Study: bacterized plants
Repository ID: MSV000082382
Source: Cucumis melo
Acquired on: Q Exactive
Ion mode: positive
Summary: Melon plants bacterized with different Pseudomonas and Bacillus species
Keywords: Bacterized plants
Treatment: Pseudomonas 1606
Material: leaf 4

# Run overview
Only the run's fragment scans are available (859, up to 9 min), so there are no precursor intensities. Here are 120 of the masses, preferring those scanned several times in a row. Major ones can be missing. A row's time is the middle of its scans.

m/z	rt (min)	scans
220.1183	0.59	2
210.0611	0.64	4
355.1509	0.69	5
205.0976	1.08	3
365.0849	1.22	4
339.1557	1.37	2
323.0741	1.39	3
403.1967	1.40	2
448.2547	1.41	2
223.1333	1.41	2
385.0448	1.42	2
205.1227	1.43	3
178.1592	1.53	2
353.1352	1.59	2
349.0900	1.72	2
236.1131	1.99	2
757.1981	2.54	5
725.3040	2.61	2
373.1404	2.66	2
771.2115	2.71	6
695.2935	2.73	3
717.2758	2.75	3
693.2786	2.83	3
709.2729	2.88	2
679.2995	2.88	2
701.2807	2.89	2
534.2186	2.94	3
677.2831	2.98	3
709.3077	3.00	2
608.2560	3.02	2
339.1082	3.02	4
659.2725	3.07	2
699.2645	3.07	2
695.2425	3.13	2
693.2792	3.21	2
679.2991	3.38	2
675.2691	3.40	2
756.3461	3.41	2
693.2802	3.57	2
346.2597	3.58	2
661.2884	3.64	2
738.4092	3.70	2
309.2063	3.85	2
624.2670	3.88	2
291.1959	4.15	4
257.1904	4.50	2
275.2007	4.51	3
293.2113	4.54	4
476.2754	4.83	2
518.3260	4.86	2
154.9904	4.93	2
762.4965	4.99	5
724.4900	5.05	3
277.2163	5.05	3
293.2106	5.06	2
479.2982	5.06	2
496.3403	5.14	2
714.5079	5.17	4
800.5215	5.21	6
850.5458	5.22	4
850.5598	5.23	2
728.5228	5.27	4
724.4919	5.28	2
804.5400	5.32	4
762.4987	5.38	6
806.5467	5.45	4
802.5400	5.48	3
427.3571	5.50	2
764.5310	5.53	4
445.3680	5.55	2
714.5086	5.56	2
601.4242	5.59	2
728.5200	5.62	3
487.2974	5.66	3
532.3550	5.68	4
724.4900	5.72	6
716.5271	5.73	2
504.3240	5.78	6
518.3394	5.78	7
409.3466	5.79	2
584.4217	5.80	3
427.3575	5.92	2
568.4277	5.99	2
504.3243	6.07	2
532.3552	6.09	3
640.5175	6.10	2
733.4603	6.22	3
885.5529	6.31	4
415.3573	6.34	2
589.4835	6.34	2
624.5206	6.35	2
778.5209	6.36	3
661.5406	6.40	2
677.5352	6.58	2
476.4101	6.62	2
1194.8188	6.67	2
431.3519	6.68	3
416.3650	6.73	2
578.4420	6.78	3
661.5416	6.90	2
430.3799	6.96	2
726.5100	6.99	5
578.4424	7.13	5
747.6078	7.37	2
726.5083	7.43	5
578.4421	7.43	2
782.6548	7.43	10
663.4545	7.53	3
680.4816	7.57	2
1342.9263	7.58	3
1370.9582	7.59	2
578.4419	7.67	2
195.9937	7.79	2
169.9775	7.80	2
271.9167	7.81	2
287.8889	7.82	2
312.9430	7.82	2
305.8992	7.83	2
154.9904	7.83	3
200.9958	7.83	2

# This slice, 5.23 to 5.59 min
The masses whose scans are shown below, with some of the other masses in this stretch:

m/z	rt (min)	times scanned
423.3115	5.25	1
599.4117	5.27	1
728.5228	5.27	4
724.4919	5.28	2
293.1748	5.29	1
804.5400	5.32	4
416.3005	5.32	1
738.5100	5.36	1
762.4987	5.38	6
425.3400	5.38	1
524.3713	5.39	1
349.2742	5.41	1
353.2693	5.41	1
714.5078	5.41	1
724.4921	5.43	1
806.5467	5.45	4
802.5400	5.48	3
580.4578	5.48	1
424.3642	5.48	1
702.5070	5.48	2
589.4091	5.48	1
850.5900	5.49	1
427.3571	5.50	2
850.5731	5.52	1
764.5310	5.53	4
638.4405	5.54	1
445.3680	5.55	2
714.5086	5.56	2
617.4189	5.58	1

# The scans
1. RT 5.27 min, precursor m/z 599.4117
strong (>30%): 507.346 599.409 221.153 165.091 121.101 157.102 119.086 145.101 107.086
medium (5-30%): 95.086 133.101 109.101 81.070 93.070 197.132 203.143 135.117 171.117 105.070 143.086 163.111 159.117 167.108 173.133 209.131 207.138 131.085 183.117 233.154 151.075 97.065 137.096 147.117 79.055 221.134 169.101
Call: The ion is C40H55O4+. Estimated probability 0.99. Likely class: Prenol lipids.
Peaks: 599.409: C40H55O4+ (precursor); 507.346: C33H47O4+ (loss of C7H8); 233.154: C15H21O2+; 221.153: C14H21O2+; 207.138: C13H19O2+; 203.143: C14H19O+; 197.132: C15H17+; 183.117: C14H15+; 173.133: C13H17+; 171.117: C13H15+; 169.101: C13H13+; 167.108: C10H15O2+; 165.091: C10H13O2+; 163.111: C11H15O+; 159.117: C12H15+; 157.102: C12H13+; 151.075: C9H11O2+; 147.117: C11H15+; 145.101: C11H13+; 143.086: C11H11+; 137.096: C9H13O+; 135.117: C10H15+; 133.101: C10H13+; 131.085: C10H11+; 121.101: C9H13+; 119.086: C9H11+; 109.101: C8H13+; 107.086: C8H11+; 105.070: C8H9+; 97.065: C6H9O+; 95.086: C7H11+; 93.070: C7H9+; 81.070: C6H9+; 79.055: C6H7+

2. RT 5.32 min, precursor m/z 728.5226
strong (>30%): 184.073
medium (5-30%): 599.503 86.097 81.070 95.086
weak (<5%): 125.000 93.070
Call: [M+H]+ of PC 32:3, C40H74NO8P (rule-based lipid annotation). Sum composition; the individual chains are not resolved.
Peaks: 599.503: C39H67O4+; 184.073: C5H15NO4P+; 125.000: C2H6O4P+; 95.086: C7H11+; 93.070: C7H9+; 86.097: C5H12N+; 81.070: C6H9+

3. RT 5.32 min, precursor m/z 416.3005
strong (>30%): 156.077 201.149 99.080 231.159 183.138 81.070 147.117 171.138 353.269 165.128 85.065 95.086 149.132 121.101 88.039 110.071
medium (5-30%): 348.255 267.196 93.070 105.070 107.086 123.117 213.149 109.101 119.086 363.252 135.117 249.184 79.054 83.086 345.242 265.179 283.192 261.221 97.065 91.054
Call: The ion is C22H42NO6+. Estimated probability 0.97.
Peaks: 363.252: C22H35O4+ (loss of 2 H2O + NH3); 353.269: C21H37O4+ (loss of CH5NO2); 348.255: C21H34NO3+; 345.242: C22H33O3+; 283.192: C16H27O4+; 267.196: C16H27O3+; 231.159: C12H23O4+; 213.149: C12H21O3+; 201.149: C11H21O3+; 183.138: C11H19O2+; 171.138: C10H19O2+; 165.128: C11H17O+; 149.132: C11H17+; 147.117: C11H15+; 135.117: C10H15+; 123.117: C9H15+; 121.101: C9H13+; 119.086: C9H11+; 109.101: C8H13+; 107.086: C8H11+; 105.070: C8H9+; 99.080: C6H11O+; 97.065: C6H9O+; 95.086: C7H11+; 93.070: C7H9+; 91.054: C7H7+; 85.065: C5H9O+; 83.086: C6H11+; 81.070: C6H9+; 79.054: C6H7+

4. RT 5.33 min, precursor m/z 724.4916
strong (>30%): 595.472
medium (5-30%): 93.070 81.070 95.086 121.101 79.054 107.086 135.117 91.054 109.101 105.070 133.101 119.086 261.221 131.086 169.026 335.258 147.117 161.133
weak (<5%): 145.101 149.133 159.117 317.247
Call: The ion is C38H72NNaO8P+. Another ion of the same compound would help confirm this. Estimated probability 0.96.
Peaks: 335.258: C21H35O3+; 317.247: C21H33O2+; 261.221: C18H29O+; 161.133: C12H17+; 159.117: C12H15+; 149.133: C11H17+; 147.117: C11H15+; 145.101: C11H13+; 135.117: C10H15+; 133.101: C10H13+; 131.086: C10H11+; 121.101: C9H13+; 119.086: C9H11+; 109.101: C8H13+; 107.086: C8H11+; 105.070: C8H9+; 95.086: C7H11+; 93.070: C7H9+; 91.054: C7H7+; 81.070: C6H9+; 79.054: C6H7+

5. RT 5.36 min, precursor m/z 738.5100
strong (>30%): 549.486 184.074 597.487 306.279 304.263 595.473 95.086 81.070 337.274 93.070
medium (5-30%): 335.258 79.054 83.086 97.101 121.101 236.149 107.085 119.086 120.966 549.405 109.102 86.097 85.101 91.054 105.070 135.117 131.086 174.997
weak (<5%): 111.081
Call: The ion is C41H73NO8P+. Estimated probability 1.00. Likely class: Glycerophospholipids.
Peaks: 597.487: C39H65O4+; 595.473: C39H63O4+; 549.486: C35H65O4+; 337.274: C21H37O3+; 335.258: C21H35O3+; 306.279: C20H36NO+; 304.263: C20H34NO+; 236.149: C10H22NO5+; 184.074: C5H15NO4P+; 135.117: C10H15+; 131.086: C10H11+; 121.101: C9H13+; 119.086: C9H11+; 111.081: C7H11O+; 109.102: C8H13+; 107.085: C8H11+; 105.070: C8H9+; 97.101: C7H13+; 95.086: C7H11+; 93.070: C7H9+; 91.054: C7H7+; 86.097: C5H12N+; 85.101: C6H13+; 83.086: C6H11+; 81.070: C6H9+; 79.054: C6H7+

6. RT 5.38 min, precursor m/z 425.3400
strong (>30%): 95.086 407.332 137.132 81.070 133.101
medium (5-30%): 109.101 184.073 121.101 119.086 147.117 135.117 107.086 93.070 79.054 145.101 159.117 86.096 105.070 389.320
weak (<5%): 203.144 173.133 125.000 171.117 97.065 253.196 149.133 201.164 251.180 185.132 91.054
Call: The ion is C29H45O2+. Estimated probability 0.97. Likely class: Steroids and steroid derivatives.
Peaks: 407.332: C29H43O+ (loss of H2O); 389.320: C29H41+ (loss of 2 H2O); 253.196: C19H25+; 251.180: C19H23+; 203.144: C14H19O+; 201.164: C15H21+; 185.132: C14H17+; 173.133: C13H17+; 171.117: C13H15+; 159.117: C12H15+; 149.133: C11H17+; 147.117: C11H15+; 145.101: C11H13+; 137.132: C10H17+; 135.117: C10H15+; 133.101: C10H13+; 121.101: C9H13+; 119.086: C9H11+; 109.101: C8H13+; 107.086: C8H11+; 105.070: C8H9+; 97.065: C6H9O+; 95.086: C7H11+; 93.070: C7H9+; 91.054: C7H7+; 81.070: C6H9+; 79.054: C6H7+

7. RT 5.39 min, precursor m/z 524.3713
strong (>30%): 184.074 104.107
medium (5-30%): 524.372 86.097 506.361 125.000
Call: [M+H]+ of LPC 18:0, C26H54NO7P (rule-based lipid annotation).
Peaks: 524.372: C26H55NO7P+ (precursor); 506.361: C26H53NO6P+ (loss of H2O); 184.074: C5H15NO4P+; 125.000: C2H6O4P+; 104.107: C5H14NO+; 86.097: C5H12N+

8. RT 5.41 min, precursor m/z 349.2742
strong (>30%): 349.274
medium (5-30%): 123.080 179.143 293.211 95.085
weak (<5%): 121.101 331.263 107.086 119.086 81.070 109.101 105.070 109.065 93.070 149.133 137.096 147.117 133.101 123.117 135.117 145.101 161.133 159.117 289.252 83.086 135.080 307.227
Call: Ion C22H37O3+, likely [M+H]+ of C22H36O3; structure open. Estimated probability 0.76.
Ranked candidates for C22H36O3 [M+H]+: 12,15-Epoxy-13,14-dimethyleicosa-10,12,14-trienoic acid, CCCCCc1oc(C=CCCCCCCCCC(=O)O)c(C)c1C 0.38; something else 0.62
Peaks: 349.274: C22H37O3+ (precursor); 331.263: C22H35O2+ (loss of H2O); 307.227: C19H31O3+ (loss of C3H6); 293.211: C18H29O3+ (loss of C4H8); 289.252: C20H33O+ (loss of C2H4O2); 179.143: C12H19O+; 161.133: C12H17+; 159.117: C12H15+; 149.133: C11H17+; 147.117: C11H15+; 145.101: C11H13+; 137.096: C9H13O+; 135.117: C10H15+; 135.080: C9H11O+; 133.101: C10H13+; 123.117: C9H15+; 123.080: C8H11O+; 121.101: C9H13+; 119.086: C9H11+; 109.101: C8H13+; 109.065: C7H9O+; 107.086: C8H11+; 105.070: C8H9+; 95.085: C7H11+; 93.070: C7H9+; 83.086: C6H11+; 81.070: C6H9+

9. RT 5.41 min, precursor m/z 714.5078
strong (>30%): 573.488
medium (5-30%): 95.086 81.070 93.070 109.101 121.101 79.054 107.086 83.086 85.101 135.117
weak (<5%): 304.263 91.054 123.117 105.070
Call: phosphatidylethanolamine; PE 34:3; C39H72NO8P; [M+H]+. Sum composition; the individual chains are not resolved.
Peaks: 573.488: C37H65O4+; 304.263: C20H34NO+; 135.117: C10H15+; 123.117: C9H15+; 121.101: C9H13+; 109.101: C8H13+; 107.086: C8H11+; 105.070: C8H9+; 95.086: C7H11+; 93.070: C7H9+; 91.054: C7H7+; 85.101: C6H13+; 83.086: C6H11+; 81.070: C6H9+; 79.054: C6H7+

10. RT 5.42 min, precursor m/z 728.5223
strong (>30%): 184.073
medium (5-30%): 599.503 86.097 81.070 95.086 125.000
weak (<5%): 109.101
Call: Lipid: PC 32:3 (C40H74NO8P, [M+H]+).
Peaks: 599.503: C39H67O4+; 184.073: C5H15NO4P+; 125.000: C2H6O4P+; 109.101: C8H13+; 95.086: C7H11+; 86.097: C5H12N+; 81.070: C6H9+

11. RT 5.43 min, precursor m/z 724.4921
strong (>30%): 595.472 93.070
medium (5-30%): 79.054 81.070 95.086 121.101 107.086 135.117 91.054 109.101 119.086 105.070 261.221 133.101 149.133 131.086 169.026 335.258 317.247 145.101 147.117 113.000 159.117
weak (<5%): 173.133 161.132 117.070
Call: The ion is C38H72NNaO8P+. Another ion of the same compound would help confirm this. Estimated probability 0.91.
Peaks: 335.258: C21H35O3+; 317.247: C21H33O2+; 261.221: C18H29O+; 173.133: C13H17+; 161.132: C12H17+; 159.117: C12H15+; 149.133: C11H17+; 147.117: C11H15+; 145.101: C11H13+; 135.117: C10H15+; 133.101: C10H13+; 131.086: C10H11+; 121.101: C9H13+; 119.086: C9H11+; 117.070: C9H9+; 109.101: C8H13+; 107.086: C8H11+; 105.070: C8H9+; 95.086: C7H11+; 93.070: C7H9+; 91.054: C7H7+; 81.070: C6H9+; 79.054: C6H7+

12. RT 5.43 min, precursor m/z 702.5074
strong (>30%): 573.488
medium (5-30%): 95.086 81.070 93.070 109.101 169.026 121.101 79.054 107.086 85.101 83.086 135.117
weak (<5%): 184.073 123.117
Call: The ion is C38H73NO8P+. Estimated probability 0.99. Likely class: Glycerophospholipids.
Peaks: 573.488: C37H65O4+; 184.073: C5H15NO4P+; 169.026: C4H10O5P+; 135.117: C10H15+; 123.117: C9H15+; 121.101: C9H13+; 109.101: C8H13+; 107.086: C8H11+; 95.086: C7H11+; 93.070: C7H9+; 85.101: C6H13+; 83.086: C6H11+; 81.070: C6H9+; 79.054: C6H7+

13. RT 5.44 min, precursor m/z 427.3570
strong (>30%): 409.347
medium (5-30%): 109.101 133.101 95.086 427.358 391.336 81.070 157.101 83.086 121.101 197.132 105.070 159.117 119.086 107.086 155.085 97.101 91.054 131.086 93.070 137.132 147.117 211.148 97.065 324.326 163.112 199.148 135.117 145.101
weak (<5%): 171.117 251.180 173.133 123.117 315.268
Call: The ion is C29H47O2+. Estimated probability 0.99. Likely class: Steroids and steroid derivatives.
Peaks: 427.358: C29H47O2+ (precursor); 409.347: C29H45O+ (loss of H2O); 391.336: C29H43+ (loss of 2 H2O); 315.268: C22H35O+; 211.148: C16H19+; 199.148: C15H19+; 197.132: C15H17+; 173.133: C13H17+; 171.117: C13H15+; 163.112: C11H15O+; 159.117: C12H15+; 157.101: C12H13+; 155.085: C12H11+; 147.117: C11H15+; 145.101: C11H13+; 137.132: C10H17+; 135.117: C10H15+; 133.101: C10H13+; 131.086: C10H11+; 123.117: C9H15+; 121.101: C9H13+; 119.086: C9H11+; 109.101: C8H13+; 107.086: C8H11+; 105.070: C8H9+; 97.101: C7H13+; 97.065: C6H9O+; 95.086: C7H11+; 93.070: C7H9+; 91.054: C7H7+; 83.086: C6H11+; 81.070: C6H9+

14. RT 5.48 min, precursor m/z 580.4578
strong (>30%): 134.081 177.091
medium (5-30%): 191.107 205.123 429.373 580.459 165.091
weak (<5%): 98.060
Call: The ion is C34H62NO6+. Estimated probability 0.93. Likely class: Prenol lipids.
Peaks: 580.459: C34H62NO6+ (precursor); 429.373: C29H49O2+; 205.123: C13H17O2+; 191.107: C12H15O2+; 177.091: C11H13O2+; 165.091: C10H13O2+; 134.081: C5H12NO3+; 98.060: C5H8NO+

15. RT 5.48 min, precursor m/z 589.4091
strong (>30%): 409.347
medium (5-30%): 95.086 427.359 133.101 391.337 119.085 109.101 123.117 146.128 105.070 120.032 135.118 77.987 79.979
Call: By mass alone: 146.128 C6H16N3O+, 133.101 C10H13+, 123.117 C9H15+, 119.085 C9H11+, 109.101 C8H13+, 105.070 C8H9+, 95.086 C7H11+. No confident formula. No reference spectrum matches.

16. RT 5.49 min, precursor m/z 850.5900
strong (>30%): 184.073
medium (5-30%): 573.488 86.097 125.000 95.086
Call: By mass alone: 95.086 C7H11+, 86.097 C5H12N+. No confident formula. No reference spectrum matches.

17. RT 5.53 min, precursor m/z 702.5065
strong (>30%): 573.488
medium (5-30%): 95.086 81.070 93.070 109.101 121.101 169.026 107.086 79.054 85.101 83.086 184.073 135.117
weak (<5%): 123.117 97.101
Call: The ion is C38H73NO8P+. Estimated probability 0.99. Likely class: Glycerophospholipids.
Peaks: 573.488: C37H65O4+; 184.073: C5H15NO4P+; 169.026: C4H10O5P+; 135.117: C10H15+; 123.117: C9H15+; 121.101: C9H13+; 109.101: C8H13+; 107.086: C8H11+; 97.101: C7H13+; 95.086: C7H11+; 93.070: C7H9+; 85.101: C6H13+; 83.086: C6H11+; 81.070: C6H9+; 79.054: C6H7+

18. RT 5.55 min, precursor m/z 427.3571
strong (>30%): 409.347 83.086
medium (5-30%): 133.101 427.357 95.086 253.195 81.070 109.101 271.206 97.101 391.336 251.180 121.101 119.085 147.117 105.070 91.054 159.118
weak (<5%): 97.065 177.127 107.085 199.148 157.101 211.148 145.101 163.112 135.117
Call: The ion is C29H47O2+. Estimated probability 0.99. Likely class: Steroids and steroid derivatives.
Peaks: 427.357: C29H47O2+ (precursor); 409.347: C29H45O+ (loss of H2O); 391.336: C29H43+ (loss of 2 H2O); 271.206: C19H27O+; 253.195: C19H25+; 211.148: C16H19+; 199.148: C15H19+; 177.127: C12H17O+; 163.112: C11H15O+; 159.118: C12H15+; 157.101: C12H13+; 147.117: C11H15+; 145.101: C11H13+; 135.117: C10H15+; 133.101: C10H13+; 121.101: C9H13+; 119.085: C9H11+; 109.101: C8H13+; 107.085: C8H11+; 105.070: C8H9+; 97.101: C7H13+; 97.065: C6H9O+; 95.086: C7H11+; 91.054: C7H7+; 83.086: C6H11+; 81.070: C6H9+

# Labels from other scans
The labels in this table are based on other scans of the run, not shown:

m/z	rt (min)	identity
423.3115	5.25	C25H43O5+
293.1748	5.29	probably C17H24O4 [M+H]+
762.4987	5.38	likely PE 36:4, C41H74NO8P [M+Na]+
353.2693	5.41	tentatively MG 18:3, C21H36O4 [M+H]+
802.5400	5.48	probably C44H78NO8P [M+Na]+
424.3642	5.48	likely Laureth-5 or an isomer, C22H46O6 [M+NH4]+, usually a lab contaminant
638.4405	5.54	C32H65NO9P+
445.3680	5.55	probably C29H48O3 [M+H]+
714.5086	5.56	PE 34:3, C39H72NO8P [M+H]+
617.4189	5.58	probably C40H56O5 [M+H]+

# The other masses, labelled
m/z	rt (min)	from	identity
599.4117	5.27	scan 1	C40H55O4+
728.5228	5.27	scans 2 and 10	PC 32:3, C40H74NO8P [M+H]+
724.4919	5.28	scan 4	probably C38H72NNaO8P+
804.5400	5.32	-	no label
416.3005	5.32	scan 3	C22H42NO6+
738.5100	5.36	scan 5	C41H73NO8P+
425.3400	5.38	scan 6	C29H45O2+
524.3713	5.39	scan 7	LPC 18:0, C26H54NO7P [M+H]+
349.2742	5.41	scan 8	probably C22H36O3 [M+H]+
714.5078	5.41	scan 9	PE 34:3, C39H72NO8P [M+H]+
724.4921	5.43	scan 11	probably C38H72NNaO8P+
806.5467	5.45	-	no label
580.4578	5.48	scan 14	C34H62NO6+
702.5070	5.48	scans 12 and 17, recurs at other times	C38H73NO8P+ (perhaps background, or a peak's tail)
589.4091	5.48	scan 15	no label
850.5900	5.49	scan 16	no label
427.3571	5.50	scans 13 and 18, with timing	probably [M+H-H2O]+ of the molecule that gives 445.3680 (C29H48O3)
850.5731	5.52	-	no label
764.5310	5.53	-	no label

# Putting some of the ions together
- At 5.55 min, 2 masses probably come from one molecule, C29H48O3: 445.3680 [M+H]+ and 427.3571 [M+H-H2O]+.